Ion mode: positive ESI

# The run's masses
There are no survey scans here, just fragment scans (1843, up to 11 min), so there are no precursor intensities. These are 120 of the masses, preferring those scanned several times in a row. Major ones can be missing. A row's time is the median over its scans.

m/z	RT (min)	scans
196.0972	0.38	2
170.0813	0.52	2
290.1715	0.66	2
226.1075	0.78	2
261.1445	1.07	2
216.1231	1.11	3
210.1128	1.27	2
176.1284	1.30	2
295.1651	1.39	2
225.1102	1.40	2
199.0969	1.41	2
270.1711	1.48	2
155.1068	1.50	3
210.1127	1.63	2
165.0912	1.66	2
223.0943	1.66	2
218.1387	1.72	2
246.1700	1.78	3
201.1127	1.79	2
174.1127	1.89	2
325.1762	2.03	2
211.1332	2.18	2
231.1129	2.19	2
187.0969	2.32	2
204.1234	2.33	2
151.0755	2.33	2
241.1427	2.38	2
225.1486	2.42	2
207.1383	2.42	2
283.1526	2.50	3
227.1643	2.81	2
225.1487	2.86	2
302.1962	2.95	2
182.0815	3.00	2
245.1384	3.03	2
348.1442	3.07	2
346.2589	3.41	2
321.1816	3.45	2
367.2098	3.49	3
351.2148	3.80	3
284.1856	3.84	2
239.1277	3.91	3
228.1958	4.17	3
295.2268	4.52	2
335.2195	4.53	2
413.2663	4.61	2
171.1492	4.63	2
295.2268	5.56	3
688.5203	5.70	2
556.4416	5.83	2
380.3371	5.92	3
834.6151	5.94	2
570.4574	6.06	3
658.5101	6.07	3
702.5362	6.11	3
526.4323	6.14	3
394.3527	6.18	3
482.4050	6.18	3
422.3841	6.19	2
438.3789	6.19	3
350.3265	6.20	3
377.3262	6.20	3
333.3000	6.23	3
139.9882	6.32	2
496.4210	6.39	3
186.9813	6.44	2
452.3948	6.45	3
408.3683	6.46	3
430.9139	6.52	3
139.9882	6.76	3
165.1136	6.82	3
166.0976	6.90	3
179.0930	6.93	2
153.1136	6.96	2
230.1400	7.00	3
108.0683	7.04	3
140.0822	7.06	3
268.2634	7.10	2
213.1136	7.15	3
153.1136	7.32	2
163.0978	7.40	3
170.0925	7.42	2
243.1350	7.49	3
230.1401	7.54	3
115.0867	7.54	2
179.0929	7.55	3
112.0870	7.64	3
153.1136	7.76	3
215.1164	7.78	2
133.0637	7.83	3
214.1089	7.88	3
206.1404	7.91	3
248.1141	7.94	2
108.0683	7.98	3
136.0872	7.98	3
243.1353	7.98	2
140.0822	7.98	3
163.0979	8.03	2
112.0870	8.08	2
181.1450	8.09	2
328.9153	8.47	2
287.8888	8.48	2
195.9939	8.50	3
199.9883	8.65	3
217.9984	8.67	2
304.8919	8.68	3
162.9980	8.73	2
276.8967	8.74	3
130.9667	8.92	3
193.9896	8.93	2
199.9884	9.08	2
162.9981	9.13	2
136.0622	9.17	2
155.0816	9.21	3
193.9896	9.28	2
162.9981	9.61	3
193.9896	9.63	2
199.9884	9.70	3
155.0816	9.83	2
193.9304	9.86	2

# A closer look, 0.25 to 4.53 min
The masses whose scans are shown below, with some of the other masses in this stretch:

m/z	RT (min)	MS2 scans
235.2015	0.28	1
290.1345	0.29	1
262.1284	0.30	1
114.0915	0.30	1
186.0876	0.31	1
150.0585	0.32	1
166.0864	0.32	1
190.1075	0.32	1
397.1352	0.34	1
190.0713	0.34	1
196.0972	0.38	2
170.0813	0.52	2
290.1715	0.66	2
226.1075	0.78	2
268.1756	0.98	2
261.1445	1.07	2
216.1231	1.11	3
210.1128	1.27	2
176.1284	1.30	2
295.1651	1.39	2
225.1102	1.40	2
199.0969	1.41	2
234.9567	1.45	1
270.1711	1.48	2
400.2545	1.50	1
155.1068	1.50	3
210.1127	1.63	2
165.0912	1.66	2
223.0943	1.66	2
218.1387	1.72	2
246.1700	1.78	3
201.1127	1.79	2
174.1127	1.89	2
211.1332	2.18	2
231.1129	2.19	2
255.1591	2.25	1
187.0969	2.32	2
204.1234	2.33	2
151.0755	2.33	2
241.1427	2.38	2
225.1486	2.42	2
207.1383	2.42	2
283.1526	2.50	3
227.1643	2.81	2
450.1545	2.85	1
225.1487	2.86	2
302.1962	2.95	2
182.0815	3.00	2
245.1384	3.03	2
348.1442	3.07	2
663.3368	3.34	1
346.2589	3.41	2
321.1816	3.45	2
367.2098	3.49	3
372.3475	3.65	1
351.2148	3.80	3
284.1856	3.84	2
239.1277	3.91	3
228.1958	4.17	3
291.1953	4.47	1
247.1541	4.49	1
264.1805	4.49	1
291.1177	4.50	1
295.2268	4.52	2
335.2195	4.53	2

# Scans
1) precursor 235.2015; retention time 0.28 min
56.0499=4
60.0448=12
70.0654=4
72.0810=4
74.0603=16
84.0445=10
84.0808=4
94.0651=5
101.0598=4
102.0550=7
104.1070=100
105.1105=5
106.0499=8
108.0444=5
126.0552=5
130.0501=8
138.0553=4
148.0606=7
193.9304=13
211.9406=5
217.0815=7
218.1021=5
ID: Formula candidates: C11H27N2O3+ 0.15. Fragments with one fitting formula: 106.0499 C3H8NO3+, 104.1070 C5H14NO+, 74.0603 C3H8NO+, 60.0448 C2H6NO+. Often a marker: 104.1070 (choline); isomers are possible.

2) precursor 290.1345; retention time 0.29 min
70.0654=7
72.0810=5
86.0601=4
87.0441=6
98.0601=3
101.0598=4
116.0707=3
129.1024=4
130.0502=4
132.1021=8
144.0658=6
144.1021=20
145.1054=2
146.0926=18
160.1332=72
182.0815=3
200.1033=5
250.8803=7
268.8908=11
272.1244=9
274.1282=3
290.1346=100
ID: Best ion formula, uncertain: C11H20N3O6+. Estimated probability 0.77.
Assigned peaks:
290.1346: precursor
272.1244: C11H18N3O5+
200.1033: C8H14N3O3+
182.0815: C9H12NO3+
160.1332: C8H18NO2+
146.0926: C5H12N3O2+
144.1021: C7H14NO2+
144.0658: C6H10NO3+
132.1021: C6H14NO2+
130.0502: C5H8NO3+
129.1024: C6H13N2O+
116.0707: C5H10NO2+
101.0598: C5H9O2+
98.0601: C5H8NO+
87.0441: C4H7O2+
86.0601: C4H8NO+
72.0810: C4H10N+
70.0654: C4H8N+

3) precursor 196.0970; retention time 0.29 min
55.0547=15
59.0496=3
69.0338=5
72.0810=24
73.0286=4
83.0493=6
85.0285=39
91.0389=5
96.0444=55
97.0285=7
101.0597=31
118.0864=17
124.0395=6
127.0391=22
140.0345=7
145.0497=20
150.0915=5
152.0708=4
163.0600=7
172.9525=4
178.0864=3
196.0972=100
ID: C10H14NO3+ fits the precursor's mass; [M+H]+ of C10H13NO3. Structure not assigned.
Assigned peaks:
196.0972: precursor
178.0864: C10H12NO2+
152.0708: C8H10NO2+
150.0915: C9H12NO+
140.0345: C6H6NO3+
127.0391: C6H7O3+
124.0395: C6H6NO2+
101.0597: C5H9O2+
97.0285: C5H5O2+
96.0444: C5H6NO+
91.0389: C3H7O3+
85.0285: C4H5O2+
83.0493: C5H7O+
73.0286: C3H5O2+
72.0810: C4H10N+
69.0338: C4H5O+
59.0496: C3H7O+
55.0547: C4H7+

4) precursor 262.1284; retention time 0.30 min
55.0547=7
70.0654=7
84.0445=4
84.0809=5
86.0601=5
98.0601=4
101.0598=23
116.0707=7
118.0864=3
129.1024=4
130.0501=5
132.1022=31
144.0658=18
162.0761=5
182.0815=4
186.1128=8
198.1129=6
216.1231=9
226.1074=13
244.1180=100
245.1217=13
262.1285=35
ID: Ion formula C11H20NO6+; adduct and structure open. Estimated probability 1.00.
Assigned peaks:
262.1285: precursor
244.1180: C11H18NO5+
226.1074: C11H16NO4+
216.1231: C10H18NO4+
198.1129: C10H16NO3+
186.1128: C9H16NO3+
182.0815: C9H12NO3+
162.0761: C6H12NO4+
144.0658: C6H10NO3+
132.1022: C6H14NO2+
130.0501: C5H8NO3+
116.0707: C5H10NO2+
101.0598: C5H9O2+
98.0601: C5H8NO+
86.0601: C4H8NO+
84.0809: C5H10N+
84.0445: C4H6NO+
70.0654: C4H8N+
55.0547: C4H7+

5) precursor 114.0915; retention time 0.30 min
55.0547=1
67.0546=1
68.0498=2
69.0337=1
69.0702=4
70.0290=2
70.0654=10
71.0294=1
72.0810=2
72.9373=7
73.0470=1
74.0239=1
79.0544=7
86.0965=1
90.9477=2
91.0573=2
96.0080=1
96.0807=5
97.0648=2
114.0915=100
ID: Ion formula C6H12NO+; adduct and structure open. Estimated probability 1.00.
Assigned peaks:
114.0915: precursor
97.0648: C6H9O+
96.0807: C6H10N+
86.0965: C5H12N+
79.0544: C6H7+
72.0810: C4H10N+
70.0654: C4H8N+
70.0290: C3H4NO+
69.0702: C5H9+
69.0337: C4H5O+
68.0498: C4H6N+
67.0546: C5H7+
55.0547: C4H7+

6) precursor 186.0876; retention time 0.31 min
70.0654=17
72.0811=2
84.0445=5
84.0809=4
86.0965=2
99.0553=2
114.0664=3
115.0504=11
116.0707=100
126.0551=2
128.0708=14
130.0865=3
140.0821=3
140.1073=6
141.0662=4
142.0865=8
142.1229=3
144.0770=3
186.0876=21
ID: Best ion formula, uncertain: C7H12N3O3+. Estimated probability 0.81.
Possible structures for C7H11N3O3 [M+H]+ (probability):
N=C(N)C(=O)N1CCCC1C(=O)O (in silico), p=11%
something else, p=89%
Assigned peaks:
186.0876: precursor
128.0708: C6H10NO2+
116.0707: C5H10NO2+
115.0504: C4H7N2O2+
84.0445: C4H6NO+
70.0654: C4H8N+

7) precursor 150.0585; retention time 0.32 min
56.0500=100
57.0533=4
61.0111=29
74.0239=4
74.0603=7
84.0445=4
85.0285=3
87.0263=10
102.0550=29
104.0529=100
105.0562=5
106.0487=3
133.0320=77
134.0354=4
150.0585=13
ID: [M+H]+ of Methionine (C5H11NO2S); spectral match. C(CC(N)C(=O)O)SC. Belongs to Carboxylic acids and derivatives.
Assigned peaks:
150.0585: precursor
133.0320: C5H9O2S+
104.0529: C4H10NS+
102.0550: C4H8NO2+
87.0263: C4H7S+
85.0285: C4H5O2+
84.0445: C4H6NO+
74.0603: C3H8NO+
74.0239: C2H4NO2+
61.0111: C2H5S+
56.0500: C3H6N+

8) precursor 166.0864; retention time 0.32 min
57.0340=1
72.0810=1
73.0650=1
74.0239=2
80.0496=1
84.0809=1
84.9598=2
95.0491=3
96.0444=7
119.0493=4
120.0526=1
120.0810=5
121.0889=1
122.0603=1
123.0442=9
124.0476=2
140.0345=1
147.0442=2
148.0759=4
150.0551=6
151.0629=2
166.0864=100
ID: Likely formula C9H11NO2 ([M+H]+, ion C9H12NO2+). Estimated probability 0.74.
Possible structures for C9H11NO2 [M+H]+ (probability):
4-(Dimethylamino)benzoic acid, CN(C)c1ccc(C(=O)O)cc1, p=27%
something else, p=73%
Assigned peaks:
166.0864: precursor
151.0629: C8H9NO2+•
150.0551: C8H8NO2+
148.0759: C9H10NO+
123.0442: C7H7O2+
122.0603: C7H8NO+
120.0810: C8H10N+
119.0493: C8H7O+
96.0444: C5H6NO+
95.0491: C6H7O+
84.0809: C5H10N+
80.0496: C5H6N+
74.0239: C2H4NO2+
73.0650: C4H9O+
57.0340: C3H5O+

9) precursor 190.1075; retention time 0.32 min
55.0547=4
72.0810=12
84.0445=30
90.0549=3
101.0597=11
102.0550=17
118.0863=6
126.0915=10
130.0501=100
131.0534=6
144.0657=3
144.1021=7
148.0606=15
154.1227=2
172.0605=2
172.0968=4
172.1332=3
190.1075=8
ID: Ion formula C8H16NO4+; adduct and structure open. Estimated probability 1.00. Likely class: Carboxylic acids and derivatives.
Assigned peaks:
190.1075: precursor
148.0606: C5H10NO4+
144.1021: C7H14NO2+
130.0501: C5H8NO3+
126.0915: C7H12NO+
118.0863: C5H12NO2+
102.0550: C4H8NO2+
101.0597: C5H9O2+
84.0445: C4H6NO+
72.0810: C4H10N+
55.0547: C4H7+

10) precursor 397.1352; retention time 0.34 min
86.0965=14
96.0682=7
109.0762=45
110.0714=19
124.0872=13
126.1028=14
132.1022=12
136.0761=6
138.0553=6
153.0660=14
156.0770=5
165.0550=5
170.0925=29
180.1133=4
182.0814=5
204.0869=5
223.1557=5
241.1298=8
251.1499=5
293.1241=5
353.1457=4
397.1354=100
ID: Formula candidates: C16H21N4O8+ 0.78. The first would be C16H20N4O8 as [M+H]+. Under C16H21N4O8+: assigned product ions: 353.1457 C15H21N4O6+, 251.1499 C12H19N4O2+, 241.1298 C10H17N4O3+, 204.0869 C8H14NO5+, 182.0814 C9H12NO3+, 180.1133 C9H14N3O+, 170.0925 C7H12N3O2+, 165.0550 C9H9O3+, 156.0770 C6H10N3O2+, 153.0660 C7H9N2O2+, 138.0553 C7H8NO2+, 136.0761 C8H10NO+, 132.1022 C6H14NO2+, 126.1028 C6H12N3+, 124.0872 C6H10N3+, 110.0714 C5H8N3+, 109.0762 C6H9N2+, 86.0965 C5H12N+.

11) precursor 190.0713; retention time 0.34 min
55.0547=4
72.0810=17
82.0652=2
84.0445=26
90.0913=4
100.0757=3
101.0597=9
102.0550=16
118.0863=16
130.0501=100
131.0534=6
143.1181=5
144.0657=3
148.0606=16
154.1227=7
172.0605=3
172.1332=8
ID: [M+H]+ of C7H11NO5, probably N-acetyl-dl-glutamic acid, CC(=O)NC(CCC(=O)O)C(=O)O. Estimated probability 0.88. Likely class: Carboxylic acids and derivatives.
Possible structures for C7H11NO5 [M+H]+ (probability):
N-acetyl-dl-glutamic acid, CC(=O)NC(CCC(=O)O)C(=O)O, p=88%
something else, p=12%
Assigned peaks:
148.0606: C5H10NO4+
130.0501: C5H8NO3+ from *CC(NC(C)=O)C(=O)O
118.0863: C5H12NO2+
102.0550: C4H8NO2+
101.0597: C5H9O2+
84.0445: C4H6NO+
72.0810: C4H10N+

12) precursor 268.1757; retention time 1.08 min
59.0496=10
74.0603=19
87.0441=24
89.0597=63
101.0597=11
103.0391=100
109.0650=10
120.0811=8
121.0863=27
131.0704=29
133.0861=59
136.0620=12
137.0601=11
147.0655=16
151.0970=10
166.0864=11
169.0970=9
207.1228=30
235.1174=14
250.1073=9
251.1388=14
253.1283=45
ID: Likely formula C11H22O6 ([M+NH4]+, ion C11H26NO6+). Estimated probability 0.75.
Assigned peaks:
207.1228: C9H19O5+
166.0864: C9H12NO2+
151.0970: C6H15O4+
147.0655: C6H11O4+
137.0601: C8H9O2+
133.0861: C6H13O3+
131.0704: C6H11O3+
121.0863: C5H13O3+
109.0650: C7H9O+
103.0391: C4H7O3+
101.0597: C5H9O2+
89.0597: C4H9O2+
87.0441: C4H7O2+
59.0496: C3H7O+

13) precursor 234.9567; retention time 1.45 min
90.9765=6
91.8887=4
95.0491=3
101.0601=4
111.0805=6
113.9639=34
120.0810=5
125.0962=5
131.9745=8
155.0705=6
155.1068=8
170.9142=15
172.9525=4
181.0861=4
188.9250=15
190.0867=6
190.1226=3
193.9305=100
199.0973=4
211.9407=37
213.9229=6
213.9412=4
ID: Reads as inorganic or metal-containing ion. Estimated probability 0.80.

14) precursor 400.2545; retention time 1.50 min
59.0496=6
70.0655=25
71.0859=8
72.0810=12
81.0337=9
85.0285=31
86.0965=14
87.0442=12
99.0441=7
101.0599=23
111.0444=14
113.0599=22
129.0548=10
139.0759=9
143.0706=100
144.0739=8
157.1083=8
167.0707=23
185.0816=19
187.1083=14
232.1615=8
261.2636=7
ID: Best ion formula, uncertain: C17H38NO9+. Estimated probability 0.68.
Assigned peaks:
185.0816: C9H13O4+
167.0707: C9H11O3+
143.0706: C7H11O3+
139.0759: C8H11O2+
129.0548: C6H9O3+
113.0599: C6H9O2+
111.0444: C6H7O2+
101.0599: C5H9O2+
99.0441: C5H7O2+
87.0442: C4H7O2+
85.0285: C4H5O2+
81.0337: C5H5O+
71.0859: C5H11+
59.0496: C3H7O+

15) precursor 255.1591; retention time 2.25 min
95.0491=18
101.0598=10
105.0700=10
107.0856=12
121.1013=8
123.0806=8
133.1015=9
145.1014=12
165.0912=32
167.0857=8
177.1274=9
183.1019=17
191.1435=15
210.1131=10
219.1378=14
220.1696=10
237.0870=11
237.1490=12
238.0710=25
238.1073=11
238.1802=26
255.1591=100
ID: Precursor loses H2O to 237.1490, 2 H2O to 219.1378, CH2O2 + H2O to 191.1435. Fragments with one fitting formula: 133.1015 C10H13+, 123.0806 C8H11O+, 121.1013 C9H13+, 107.0856 C8H11+, 105.0700 C8H9+, 101.0598 C5H9O2+, 95.0491 C6H7O+.

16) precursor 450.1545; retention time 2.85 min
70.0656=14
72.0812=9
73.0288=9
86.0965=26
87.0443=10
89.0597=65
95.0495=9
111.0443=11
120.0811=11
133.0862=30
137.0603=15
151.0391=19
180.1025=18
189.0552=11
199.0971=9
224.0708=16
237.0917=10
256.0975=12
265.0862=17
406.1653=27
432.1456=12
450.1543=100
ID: Likely formula C25H23NO7 ([M+H]+, ion C25H24NO7+). A better scan would help confirm this. Estimated probability 0.81.
Assigned peaks:
450.1543: precursor
432.1456: C25H22NO6+
406.1653: C24H24NO5+
265.0862: C17H13O3+
256.0975: C15H14NO3+
237.0917: C16H13O2+
224.0708: C14H10NO2+
199.0971: C10H15O4+
189.0552: C11H9O3+
180.1025: C10H14NO2+
151.0391: C8H7O3+
137.0603: C8H9O2+
120.0811: C8H10N+
111.0443: C6H7O2+
95.0495: C6H7O+
87.0443: C4H7O2+
86.0965: C5H12N+
73.0288: C3H5O2+
72.0812: C4H10N+
70.0656: C4H8N+

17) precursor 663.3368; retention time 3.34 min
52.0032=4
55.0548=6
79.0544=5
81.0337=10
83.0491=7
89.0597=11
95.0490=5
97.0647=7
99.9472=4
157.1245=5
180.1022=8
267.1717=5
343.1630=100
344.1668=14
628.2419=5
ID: Best ion formula, uncertain: C34H48N4NaO8+. Another ion of the same compound would help confirm this. Estimated probability 0.80.
Assigned peaks:
180.1022: C10H14NO2+
97.0647: C6H9O+
95.0490: C6H7O+
83.0491: C5H7O+
81.0337: C5H5O+
79.0544: C6H7+
55.0548: C4H7+

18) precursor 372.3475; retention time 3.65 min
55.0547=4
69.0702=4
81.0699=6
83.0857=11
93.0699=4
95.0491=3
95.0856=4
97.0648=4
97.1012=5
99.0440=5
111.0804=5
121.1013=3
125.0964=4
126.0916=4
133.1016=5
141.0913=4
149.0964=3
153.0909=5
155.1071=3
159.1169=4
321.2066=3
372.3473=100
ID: Best ion formula, uncertain: C22H46NO3+. Estimated probability 0.59.
Assigned peaks:
372.3473: precursor
159.1169: C12H15+
155.1071: C9H15O2+
153.0909: C9H13O2+
149.0964: C10H13O+
141.0913: C8H13O2+
133.1016: C10H13+
126.0916: C7H12NO+
125.0964: C8H13O+
121.1013: C9H13+
111.0804: C7H11O+
99.0440: C5H7O2+
97.1012: C7H13+
97.0648: C6H9O+
95.0856: C7H11+
95.0491: C6H7O+
93.0699: C7H9+
83.0857: C6H11+
81.0699: C6H9+
69.0702: C5H9+
55.0547: C4H7+

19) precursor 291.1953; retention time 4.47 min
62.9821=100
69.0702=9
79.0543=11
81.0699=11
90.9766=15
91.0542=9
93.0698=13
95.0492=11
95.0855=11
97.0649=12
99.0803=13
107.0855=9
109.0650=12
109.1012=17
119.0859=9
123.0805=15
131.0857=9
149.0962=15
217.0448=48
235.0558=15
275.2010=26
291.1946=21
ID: Ion formula C18H27O3+; adduct and structure open.

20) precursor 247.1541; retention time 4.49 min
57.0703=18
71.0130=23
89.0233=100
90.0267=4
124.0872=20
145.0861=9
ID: Tentatively dibutyl (s)-malate, CCCCOC(=O)CC(O)C(=O)OCCCC (C12H22O5, [M+H]+). Estimated probability 0.67. Likely class: Hydroxy acids and derivatives.
Possible structures for C12H22O5 [M+H]+ (probability):
dibutyl (s)-malate, CCCCOC(=O)CC(O)C(=O)OCCCC, p=67%
something else, p=33%
Assigned peaks:
145.0861: C7H13O3+
89.0233: C3H5O3+
71.0130: C3H3O2+
57.0703: C4H9+

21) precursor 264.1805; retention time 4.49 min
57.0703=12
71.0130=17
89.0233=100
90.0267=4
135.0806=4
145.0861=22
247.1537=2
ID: Comes out with scan 20, and the two masses fit one molecule, C12H22O5, as [M+H]+ there and [M+NH4]+ here. [M+NH4]+ of C12H22O5, probably dibutyl (s)-malate, CCCCOC(=O)CC(O)C(=O)OCCCC. Estimated probability 0.73.
Possible structures for C12H22O5 [M+NH4]+ (probability):
dibutyl (s)-malate, CCCCOC(=O)CC(O)C(=O)OCCCC, p=73%
something else, p=27%
Assigned peaks:
145.0861: C7H13O3+
135.0806: C9H11O+
89.0233: C3H5O3+
71.0130: C3H3O2+
57.0703: C4H9+ from *CCCC

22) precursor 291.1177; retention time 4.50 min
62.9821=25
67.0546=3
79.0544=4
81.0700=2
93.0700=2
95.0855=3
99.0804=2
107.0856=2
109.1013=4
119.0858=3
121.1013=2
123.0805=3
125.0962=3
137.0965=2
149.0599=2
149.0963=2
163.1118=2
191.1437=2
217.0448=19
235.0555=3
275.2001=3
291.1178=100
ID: Elutes with scan 21, and together they fit one molecule, C12H22O5, as [M+NH4]+ there and [M+2Na-H]+ here. From this scan alone: Best ion formula, uncertain: C11H19N2O7+. This spectrum alone may not be enough to confirm it. Estimated probability 0.59.
Possible structures (probability):
Chrysopine, NC(=O)CCC1NCC2(OCC(O)C(O)C2O)OC1=O as [M+H]+, p=14%
NC(=O)CCC(NCC(=O)C(O)C(O)C(O)CO)C(=O)O as [M+H-H2O]+, p=11%
something else, p=75%
Assigned peaks:
291.1178: precursor
235.0555: C7H11N2O7+
217.0448: C7H9N2O6+
149.0963: C10H13O+
149.0599: C9H9O2+
137.0965: C9H13O+
125.0962: C8H13O+
123.0805: C8H11O+
121.1013: C9H13+
119.0858: C9H11+
109.1013: C8H13+
107.0856: C8H11+
99.0804: C6H11O+
95.0855: C7H11+
93.0700: C7H9+
81.0700: C6H9+
79.0544: C6H7+
67.0546: C5H7+

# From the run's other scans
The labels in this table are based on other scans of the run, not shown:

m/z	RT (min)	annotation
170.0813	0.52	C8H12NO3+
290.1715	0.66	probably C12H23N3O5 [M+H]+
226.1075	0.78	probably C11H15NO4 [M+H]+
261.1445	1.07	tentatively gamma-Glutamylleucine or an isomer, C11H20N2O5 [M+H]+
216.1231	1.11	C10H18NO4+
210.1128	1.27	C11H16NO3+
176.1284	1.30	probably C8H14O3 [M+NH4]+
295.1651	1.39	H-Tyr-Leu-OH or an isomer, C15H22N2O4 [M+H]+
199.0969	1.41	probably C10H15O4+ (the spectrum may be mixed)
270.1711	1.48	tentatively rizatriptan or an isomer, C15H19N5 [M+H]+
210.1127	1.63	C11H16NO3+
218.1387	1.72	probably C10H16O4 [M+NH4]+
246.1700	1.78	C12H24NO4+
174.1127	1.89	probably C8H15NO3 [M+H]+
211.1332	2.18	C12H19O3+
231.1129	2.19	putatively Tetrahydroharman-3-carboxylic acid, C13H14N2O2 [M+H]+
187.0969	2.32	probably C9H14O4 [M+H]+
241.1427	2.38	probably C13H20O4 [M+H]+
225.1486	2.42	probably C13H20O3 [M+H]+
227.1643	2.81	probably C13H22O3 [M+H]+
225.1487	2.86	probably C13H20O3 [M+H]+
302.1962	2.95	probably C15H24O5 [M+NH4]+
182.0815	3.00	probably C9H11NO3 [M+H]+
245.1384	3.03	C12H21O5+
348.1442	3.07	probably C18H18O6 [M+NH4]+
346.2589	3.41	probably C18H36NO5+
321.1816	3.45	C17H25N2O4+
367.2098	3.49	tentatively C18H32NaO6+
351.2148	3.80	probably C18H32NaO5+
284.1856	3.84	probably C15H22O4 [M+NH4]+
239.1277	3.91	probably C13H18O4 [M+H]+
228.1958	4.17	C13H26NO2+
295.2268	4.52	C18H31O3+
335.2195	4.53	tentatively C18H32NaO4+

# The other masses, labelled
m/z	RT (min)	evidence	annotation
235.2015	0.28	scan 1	not assigned
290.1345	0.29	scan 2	tentatively C11H20N3O6+
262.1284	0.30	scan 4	C11H20NO6+
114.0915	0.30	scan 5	C6H12NO+
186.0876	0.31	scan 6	tentatively C7H12N3O3+
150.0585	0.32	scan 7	putatively Methionine, C5H11NO2S [M+H]+
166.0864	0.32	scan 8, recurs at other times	probably C9H11NO2 [M+H]+ (perhaps background, or a peak's tail)
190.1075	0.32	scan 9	C8H16NO4+
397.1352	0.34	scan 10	not assigned
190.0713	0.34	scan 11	likely N-acetyl-dl-glutamic acid, C7H11NO5 [M+H]+
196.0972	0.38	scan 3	probably C10H13NO3 [M+H]+
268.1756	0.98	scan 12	probably C11H22O6 [M+NH4]+
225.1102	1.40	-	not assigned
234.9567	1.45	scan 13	probably an inorganic or metal-containing ion
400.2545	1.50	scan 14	tentatively C17H38NO9+
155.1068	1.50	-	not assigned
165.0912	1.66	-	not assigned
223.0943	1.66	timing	probably [M+Na]+ of the molecule that gives 218.1387 (C10H16O4)
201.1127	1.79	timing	probably [M+H]+ of the molecule that gives 218.1387 (C10H16O4)
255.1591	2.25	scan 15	not assigned
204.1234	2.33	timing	probably [M+NH4]+ of the molecule that gives 187.0969 (C9H14O4)
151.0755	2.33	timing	probably [M+H-2H2O]+ of the molecule that gives 187.0969 (C9H14O4)
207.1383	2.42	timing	probably [M+H-H2O]+ of the molecule that gives 225.1486 (C13H20O3)
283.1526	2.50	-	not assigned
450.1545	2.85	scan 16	probably C25H23NO7 [M+H]+
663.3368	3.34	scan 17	tentatively C34H48N4NaO8+
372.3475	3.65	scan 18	tentatively C22H46NO3+
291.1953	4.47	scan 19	probably C18H27O3+
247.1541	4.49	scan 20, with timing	probably [M+H]+ of the molecule that gives 264.1805 (likely dibutyl (s)-malate), usually a lab contaminant
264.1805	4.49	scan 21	likely dibutyl (s)-malate, C12H22O5 [M+NH4]+, usually a lab contaminant
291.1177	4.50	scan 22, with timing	tentatively C11H19N2O7+, though it may just be [M+2Na-H]+ of the molecule that gives 264.1805 (likely dibutyl (s)-malate), usually a lab contaminant

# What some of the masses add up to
- At 1.72 min, 3 masses probably come from one molecule, C10H16O4: 218.1387 [M+NH4]+, 201.1127 [M+H]+ and 223.0943 [M+Na]+.
- At 2.32 min, 3 masses probably come from one molecule, C9H14O4: 187.0969 [M+H]+, 204.1234 [M+NH4]+ and 151.0755 [M+H-2H2O]+.
- At 2.42 min, 2 masses probably come from one molecule, C13H20O3: 225.1486 [M+H]+ and 207.1383 [M+H-H2O]+.
- At 4.49 min, 2 masses probably come from one molecule, likely dibutyl (s)-malate (C12H22O5), usually a lab contaminant: 264.1805 [M+NH4]+ and 247.1541 [M+H]+.